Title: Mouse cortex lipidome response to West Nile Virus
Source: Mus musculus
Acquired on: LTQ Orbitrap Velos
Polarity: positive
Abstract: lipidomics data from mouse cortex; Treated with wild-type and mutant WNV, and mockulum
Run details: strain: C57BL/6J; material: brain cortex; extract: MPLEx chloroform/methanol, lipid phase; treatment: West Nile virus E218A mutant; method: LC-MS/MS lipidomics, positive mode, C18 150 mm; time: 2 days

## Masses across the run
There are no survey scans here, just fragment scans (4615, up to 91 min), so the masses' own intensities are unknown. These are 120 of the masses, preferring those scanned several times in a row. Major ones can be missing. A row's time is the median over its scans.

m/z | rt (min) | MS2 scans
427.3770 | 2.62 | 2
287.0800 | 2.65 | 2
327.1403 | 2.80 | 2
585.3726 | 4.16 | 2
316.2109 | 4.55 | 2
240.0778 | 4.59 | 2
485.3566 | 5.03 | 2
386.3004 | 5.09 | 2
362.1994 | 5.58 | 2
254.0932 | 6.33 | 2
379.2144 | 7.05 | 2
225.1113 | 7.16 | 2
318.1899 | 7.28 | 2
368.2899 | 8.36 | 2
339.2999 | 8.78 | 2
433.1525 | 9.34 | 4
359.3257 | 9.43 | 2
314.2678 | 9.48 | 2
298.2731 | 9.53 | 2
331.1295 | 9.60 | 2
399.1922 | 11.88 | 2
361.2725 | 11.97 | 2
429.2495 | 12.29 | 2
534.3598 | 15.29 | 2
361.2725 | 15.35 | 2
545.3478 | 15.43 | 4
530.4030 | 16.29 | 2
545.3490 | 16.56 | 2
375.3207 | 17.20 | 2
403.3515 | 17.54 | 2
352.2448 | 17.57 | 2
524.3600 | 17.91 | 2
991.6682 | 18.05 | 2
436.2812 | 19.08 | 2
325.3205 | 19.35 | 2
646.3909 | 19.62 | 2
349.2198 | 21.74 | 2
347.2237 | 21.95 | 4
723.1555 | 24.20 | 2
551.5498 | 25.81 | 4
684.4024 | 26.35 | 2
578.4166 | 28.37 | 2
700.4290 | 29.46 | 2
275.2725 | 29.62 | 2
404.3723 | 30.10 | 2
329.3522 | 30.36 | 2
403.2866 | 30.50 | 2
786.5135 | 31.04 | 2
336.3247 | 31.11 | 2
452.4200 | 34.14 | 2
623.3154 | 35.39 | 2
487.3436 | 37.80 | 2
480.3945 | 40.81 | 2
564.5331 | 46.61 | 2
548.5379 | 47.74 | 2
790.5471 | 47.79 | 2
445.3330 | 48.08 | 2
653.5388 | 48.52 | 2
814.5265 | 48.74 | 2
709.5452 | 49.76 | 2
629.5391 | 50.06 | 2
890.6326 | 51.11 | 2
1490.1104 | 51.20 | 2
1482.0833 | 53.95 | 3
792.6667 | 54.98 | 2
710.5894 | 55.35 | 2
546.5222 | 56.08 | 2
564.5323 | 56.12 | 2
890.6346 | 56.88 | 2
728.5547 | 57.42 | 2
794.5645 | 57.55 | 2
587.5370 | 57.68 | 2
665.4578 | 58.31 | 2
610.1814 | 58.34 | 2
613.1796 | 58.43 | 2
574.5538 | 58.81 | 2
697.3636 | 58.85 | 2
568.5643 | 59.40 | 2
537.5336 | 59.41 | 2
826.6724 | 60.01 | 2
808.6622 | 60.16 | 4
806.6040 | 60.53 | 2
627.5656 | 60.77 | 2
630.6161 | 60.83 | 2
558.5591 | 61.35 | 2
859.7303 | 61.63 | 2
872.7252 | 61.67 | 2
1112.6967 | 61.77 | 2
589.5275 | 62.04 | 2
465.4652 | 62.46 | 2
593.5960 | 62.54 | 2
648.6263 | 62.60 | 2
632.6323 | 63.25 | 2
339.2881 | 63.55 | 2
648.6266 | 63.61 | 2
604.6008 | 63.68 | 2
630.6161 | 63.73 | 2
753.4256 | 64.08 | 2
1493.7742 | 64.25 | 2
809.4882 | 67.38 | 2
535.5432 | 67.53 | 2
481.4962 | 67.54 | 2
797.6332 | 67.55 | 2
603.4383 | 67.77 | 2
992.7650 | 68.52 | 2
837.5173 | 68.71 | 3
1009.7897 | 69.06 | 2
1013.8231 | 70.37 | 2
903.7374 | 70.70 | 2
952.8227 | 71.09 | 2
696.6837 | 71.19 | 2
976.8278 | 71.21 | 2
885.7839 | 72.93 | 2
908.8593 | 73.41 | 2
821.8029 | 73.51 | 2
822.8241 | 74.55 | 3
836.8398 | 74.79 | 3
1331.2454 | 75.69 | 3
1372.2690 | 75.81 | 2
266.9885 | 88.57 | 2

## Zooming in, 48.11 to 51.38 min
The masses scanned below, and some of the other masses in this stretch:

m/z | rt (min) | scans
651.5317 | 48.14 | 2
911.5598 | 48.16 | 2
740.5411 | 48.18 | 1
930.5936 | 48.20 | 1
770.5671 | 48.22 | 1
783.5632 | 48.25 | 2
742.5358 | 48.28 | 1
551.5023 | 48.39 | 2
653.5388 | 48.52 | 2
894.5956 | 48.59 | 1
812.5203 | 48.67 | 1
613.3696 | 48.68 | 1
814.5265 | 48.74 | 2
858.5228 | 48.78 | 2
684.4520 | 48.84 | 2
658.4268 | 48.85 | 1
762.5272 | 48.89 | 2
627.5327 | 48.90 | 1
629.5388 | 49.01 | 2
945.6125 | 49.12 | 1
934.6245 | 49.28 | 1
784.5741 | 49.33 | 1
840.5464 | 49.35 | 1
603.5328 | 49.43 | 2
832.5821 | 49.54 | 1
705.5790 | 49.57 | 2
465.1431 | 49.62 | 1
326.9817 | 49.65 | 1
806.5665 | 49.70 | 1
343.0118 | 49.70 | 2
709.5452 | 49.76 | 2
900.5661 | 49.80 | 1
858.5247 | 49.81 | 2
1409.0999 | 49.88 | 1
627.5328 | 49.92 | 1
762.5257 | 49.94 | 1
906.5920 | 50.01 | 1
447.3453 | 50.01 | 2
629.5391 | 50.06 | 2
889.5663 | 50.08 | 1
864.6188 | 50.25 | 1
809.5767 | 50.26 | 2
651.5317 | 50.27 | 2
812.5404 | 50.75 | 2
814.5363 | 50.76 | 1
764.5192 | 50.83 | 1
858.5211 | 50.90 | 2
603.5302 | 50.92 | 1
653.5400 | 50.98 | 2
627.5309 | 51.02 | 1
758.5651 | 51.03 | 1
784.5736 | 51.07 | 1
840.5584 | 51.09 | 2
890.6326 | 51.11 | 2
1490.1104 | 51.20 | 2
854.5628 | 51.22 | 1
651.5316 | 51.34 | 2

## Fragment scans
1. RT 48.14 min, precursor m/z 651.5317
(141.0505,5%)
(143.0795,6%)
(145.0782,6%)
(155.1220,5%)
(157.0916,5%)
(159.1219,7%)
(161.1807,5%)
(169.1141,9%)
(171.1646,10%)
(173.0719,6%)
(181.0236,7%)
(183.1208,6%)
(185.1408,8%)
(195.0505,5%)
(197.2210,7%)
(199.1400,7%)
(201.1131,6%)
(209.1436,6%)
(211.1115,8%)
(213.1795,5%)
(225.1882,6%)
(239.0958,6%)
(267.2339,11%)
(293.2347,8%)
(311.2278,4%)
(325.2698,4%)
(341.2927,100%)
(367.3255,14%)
Ion formula C43H71O4+; adduct and structure open. A better scan would help confirm this. Some main peaks are unassigned, so the spectrum may be mixed.

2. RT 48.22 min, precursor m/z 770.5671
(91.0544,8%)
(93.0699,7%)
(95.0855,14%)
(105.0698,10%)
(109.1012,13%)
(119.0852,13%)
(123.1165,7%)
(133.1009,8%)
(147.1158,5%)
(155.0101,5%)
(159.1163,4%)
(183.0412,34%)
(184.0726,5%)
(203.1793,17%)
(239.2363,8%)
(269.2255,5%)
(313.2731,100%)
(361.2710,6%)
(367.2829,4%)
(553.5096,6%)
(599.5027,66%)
Best ion formula, uncertain: C43H81NO8P+. Confidence 0.83.
Fragment ions:
  91.0544 C7H7+
  93.0699 C7H9+
  95.0855 C7H11+
  105.0698 C8H9+
  109.1012 C8H13+
  119.0852 C9H11+
  123.1165 C9H15+
  133.1009 C10H13+
  147.1158 C11H15+
  155.0101 C3H8O5P+
  159.1163 C12H15+
  183.0412 C5H12O5P+
  184.0726 C5H15NO4P+
  203.1793 C15H23+
  239.2363 C16H31O+
  269.2255 C20H29+
  313.2731 C19H37O3+
  367.2829 C22H39O4+
  599.5027 C39H67O4+

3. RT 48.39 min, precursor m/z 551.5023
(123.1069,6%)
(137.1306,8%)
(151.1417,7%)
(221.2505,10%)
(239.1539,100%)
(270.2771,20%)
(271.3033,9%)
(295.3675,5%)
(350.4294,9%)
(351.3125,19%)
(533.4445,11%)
Ion formula C35H67O4+; adduct and structure open. A better scan would help confirm this.

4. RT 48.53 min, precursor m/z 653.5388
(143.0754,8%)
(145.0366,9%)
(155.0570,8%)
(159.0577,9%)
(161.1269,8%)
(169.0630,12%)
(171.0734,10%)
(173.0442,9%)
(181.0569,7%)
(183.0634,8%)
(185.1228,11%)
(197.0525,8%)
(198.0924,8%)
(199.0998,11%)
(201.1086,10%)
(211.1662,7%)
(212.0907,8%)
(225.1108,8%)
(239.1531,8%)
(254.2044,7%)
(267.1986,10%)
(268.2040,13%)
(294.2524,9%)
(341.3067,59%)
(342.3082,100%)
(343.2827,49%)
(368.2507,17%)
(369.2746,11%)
Best ion formula, uncertain: C43H71O4+. The selected precursor is its M+2 isotope peak.

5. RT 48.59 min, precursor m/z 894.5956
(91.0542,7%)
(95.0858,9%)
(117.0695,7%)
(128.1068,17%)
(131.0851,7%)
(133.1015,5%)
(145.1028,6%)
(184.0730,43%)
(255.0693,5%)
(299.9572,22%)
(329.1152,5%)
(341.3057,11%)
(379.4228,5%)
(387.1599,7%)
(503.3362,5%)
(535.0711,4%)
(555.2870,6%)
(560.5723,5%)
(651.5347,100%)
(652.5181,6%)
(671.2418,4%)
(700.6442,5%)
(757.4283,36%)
Low-mass fragments fit 133.1015 C10H13+, 131.0851 C10H11+, 128.1068 C7H14NO+, 117.0695 C9H9+, 95.0858 C7H11+, 91.0542 C7H7+. No confident formula. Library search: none.

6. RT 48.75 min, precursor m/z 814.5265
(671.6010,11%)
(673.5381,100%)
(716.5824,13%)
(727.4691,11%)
Best ion formula, uncertain: C47H75NO8P+. The selected precursor is its M+2 isotope peak.

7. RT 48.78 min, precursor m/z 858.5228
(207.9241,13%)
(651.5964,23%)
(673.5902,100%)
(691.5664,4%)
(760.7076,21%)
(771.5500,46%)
Likely formula C46H78NO10P ([M+Na]+, ion C46H78NNaO10P+). A better scan would help confirm this. Confidence 0.91.
Fragment ions:
  207.9241 CNNaO8P+
  651.5964 C44H77NO2+•
  673.5902 C45H78NaO2+

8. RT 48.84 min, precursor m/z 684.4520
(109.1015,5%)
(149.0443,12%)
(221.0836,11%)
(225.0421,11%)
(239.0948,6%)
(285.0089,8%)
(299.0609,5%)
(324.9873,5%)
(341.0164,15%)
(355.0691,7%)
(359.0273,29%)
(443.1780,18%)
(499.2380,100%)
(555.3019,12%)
Likely siloxane background ion. Confidence 0.95.

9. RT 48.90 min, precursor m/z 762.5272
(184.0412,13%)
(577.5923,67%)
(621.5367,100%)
Ion formula C40H77NO10P+; adduct and structure open. A better scan would help confirm this. Confidence 0.98.
Fragment ions:
  577.5923 C39H77O2+
  621.5367 C39H74O3P+

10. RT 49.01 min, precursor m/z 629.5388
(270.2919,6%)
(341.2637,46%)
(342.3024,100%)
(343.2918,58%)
Best ion formula, uncertain: C41H71O4+. The selected precursor is its M+2 isotope peak.

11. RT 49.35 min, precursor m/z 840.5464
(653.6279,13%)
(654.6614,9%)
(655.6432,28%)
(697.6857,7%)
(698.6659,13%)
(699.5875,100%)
A weak lead: PE 44:10, C49H78NO8P, [M+H]+. A better scan would help confirm this. Confidence 0.70.

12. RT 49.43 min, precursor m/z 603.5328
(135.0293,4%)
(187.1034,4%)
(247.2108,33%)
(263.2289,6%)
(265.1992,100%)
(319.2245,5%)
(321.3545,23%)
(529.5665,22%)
Best ion formula, uncertain: C39H71O4+.

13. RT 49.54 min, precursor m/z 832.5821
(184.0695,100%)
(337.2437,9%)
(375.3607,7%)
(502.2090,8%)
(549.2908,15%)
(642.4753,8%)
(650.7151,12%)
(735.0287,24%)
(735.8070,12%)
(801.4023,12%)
Ion formula C48H83NO8P+; adduct and structure open.

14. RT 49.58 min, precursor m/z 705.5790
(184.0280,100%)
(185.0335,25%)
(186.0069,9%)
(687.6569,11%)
Best ion formula, uncertain: C39H80N2O6P+. The selected precursor is its M+2 isotope peak. Confidence 0.74.

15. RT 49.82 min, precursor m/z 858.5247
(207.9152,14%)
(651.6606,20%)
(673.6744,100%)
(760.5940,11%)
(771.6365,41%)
Ion formula C46H78NNaO10P+; adduct and structure open. A better scan would help confirm this. Some main peaks are unassigned, so the spectrum may be mixed.

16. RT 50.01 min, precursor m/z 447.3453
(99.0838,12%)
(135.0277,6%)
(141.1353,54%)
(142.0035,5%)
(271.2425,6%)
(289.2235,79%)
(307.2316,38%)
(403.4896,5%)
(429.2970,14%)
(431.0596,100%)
Best ion formula, uncertain: C28H47O4+. Some main peaks are unassigned, so the spectrum may be mixed.

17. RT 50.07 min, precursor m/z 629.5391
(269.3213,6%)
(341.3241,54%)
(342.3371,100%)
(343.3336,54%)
Best ion formula, uncertain: C41H71O4+. The selected precursor is its M+2 isotope peak.

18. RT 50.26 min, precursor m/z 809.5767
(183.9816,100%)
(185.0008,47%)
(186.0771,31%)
Best ion formula, uncertain: C45H82N2O8P+. Some main peaks are unassigned, so the spectrum may be mixed.

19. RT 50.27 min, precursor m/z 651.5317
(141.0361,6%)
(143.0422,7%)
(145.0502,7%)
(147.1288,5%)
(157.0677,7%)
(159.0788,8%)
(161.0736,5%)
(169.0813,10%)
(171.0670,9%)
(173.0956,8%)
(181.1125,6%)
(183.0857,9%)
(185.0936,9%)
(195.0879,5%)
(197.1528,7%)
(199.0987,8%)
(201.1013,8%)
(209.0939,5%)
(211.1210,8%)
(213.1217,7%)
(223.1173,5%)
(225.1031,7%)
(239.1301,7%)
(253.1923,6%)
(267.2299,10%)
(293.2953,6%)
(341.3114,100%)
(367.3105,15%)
Ion formula C43H71O4+; adduct and structure open. A better scan would help confirm this. Some main peaks are unassigned, so the spectrum may be mixed.

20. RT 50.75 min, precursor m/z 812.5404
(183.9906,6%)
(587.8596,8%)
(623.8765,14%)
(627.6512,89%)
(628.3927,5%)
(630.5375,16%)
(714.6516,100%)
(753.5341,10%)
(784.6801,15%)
Ion formula C44H79NO10P+; adduct and structure open. A better scan would help confirm this. Some main peaks are unassigned, so the spectrum may be mixed.

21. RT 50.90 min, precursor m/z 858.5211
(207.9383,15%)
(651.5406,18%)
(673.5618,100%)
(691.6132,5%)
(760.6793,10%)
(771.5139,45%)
Ion formula C46H78NNaO10P+; adduct and structure open. A better scan would help confirm this.

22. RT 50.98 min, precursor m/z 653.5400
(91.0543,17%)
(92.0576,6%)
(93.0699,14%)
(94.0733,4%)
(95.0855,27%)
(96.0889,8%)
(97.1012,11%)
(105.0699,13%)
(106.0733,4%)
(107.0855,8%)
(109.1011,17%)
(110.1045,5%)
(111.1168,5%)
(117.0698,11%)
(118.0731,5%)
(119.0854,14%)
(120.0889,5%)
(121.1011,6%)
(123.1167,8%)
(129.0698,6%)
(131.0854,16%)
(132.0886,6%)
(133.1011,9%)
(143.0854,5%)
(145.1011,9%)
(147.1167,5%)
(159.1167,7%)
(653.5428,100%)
Low-mass fragments fit 159.1167 C12H15+, 147.1167 C11H15+, 145.1011 C11H13+, 143.0854 C11H11+, 133.1011 C10H13+, 131.0854 C10H11+, 129.0698 C10H9+, 123.1167 C9H15+, 121.1011 C9H13+, 119.0854 C9H11+, 117.0698 C9H9+, 111.1168 C8H15+, 109.1011 C8H13+, 107.0855 C8H11+, 105.0699 C8H9+, 97.1012 C7H13+, 95.0855 C7H11+, 93.0699 C7H9+, 91.0543 C7H7+. Commonly read as 91.0543 (benzyl or tropylium), though other structures fit. No confident formula. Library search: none.

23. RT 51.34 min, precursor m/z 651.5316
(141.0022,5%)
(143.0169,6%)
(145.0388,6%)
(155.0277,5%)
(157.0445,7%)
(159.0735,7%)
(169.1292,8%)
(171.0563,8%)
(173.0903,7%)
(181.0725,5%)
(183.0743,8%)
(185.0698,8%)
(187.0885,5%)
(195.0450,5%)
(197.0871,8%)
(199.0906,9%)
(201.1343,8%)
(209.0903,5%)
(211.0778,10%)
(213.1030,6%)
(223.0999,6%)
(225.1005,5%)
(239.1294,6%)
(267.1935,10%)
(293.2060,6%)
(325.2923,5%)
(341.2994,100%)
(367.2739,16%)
Ion formula C43H71O4+; adduct and structure open. A better scan would help confirm this. Some main peaks are unassigned, so the spectrum may be mixed.

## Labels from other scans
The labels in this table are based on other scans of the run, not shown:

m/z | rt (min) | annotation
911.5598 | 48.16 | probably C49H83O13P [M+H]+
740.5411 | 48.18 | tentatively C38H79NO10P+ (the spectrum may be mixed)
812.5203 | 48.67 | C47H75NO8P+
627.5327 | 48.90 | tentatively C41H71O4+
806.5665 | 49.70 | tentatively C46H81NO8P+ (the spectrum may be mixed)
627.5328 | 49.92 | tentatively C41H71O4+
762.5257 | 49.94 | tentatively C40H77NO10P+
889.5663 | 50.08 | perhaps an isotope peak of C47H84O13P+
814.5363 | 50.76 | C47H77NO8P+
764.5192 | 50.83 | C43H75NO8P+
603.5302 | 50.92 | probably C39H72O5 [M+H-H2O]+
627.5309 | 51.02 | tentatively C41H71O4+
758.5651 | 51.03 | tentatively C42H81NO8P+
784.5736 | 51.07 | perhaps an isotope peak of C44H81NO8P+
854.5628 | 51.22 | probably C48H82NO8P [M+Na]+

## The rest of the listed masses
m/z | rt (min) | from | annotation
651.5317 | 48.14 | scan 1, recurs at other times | probably C43H71O4+ (the spectrum may be mixed) (perhaps background, or a peak's tail)
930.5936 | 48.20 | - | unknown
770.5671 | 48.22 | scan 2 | tentatively C43H81NO8P+
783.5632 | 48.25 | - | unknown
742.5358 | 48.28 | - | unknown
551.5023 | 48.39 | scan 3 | probably C35H67O4+
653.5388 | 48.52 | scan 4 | perhaps an isotope peak of C43H71O4+
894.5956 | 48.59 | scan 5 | unknown
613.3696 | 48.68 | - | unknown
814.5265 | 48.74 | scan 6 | perhaps an isotope peak of C47H75NO8P+
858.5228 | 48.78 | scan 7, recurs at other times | probably C46H78NO10P [M+Na]+ (perhaps background, or a peak's tail)
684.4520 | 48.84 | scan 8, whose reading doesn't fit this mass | unknown
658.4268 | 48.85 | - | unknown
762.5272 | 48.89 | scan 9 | probably C40H77NO10P+
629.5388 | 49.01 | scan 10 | perhaps an isotope peak of C41H71O4+
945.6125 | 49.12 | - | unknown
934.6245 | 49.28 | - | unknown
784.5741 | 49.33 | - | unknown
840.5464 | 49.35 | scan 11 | tentatively PE 44:10, C49H78NO8P [M+H]+
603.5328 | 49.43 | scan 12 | tentatively C39H71O4+
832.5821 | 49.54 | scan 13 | probably C48H83NO8P+
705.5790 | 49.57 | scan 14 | perhaps an isotope peak of C39H80N2O6P+
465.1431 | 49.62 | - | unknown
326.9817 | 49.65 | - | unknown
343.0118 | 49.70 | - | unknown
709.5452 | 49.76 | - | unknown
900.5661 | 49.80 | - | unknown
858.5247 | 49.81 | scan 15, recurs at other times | probably C46H78NNaO10P+ (the spectrum may be mixed) (perhaps background, or a peak's tail)
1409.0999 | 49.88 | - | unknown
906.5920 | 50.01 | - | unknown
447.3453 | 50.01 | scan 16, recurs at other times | tentatively C28H47O4+ (the spectrum may be mixed) (perhaps background, or a peak's tail)
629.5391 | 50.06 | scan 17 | perhaps an isotope peak of C41H71O4+
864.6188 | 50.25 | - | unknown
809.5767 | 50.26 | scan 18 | tentatively C45H82N2O8P+ (the spectrum may be mixed)
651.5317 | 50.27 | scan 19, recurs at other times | probably C43H71O4+ (the spectrum may be mixed) (perhaps background, or a peak's tail)
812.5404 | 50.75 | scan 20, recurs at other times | probably C44H79NO10P+ (the spectrum may be mixed) (perhaps background, or a peak's tail)
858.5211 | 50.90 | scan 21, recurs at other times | probably C46H78NNaO10P+ (perhaps background, or a peak's tail)
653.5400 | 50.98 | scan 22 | unknown
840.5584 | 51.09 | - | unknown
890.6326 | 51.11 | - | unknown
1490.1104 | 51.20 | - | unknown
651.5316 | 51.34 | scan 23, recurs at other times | probably C43H71O4+ (the spectrum may be mixed) (perhaps background, or a peak's tail)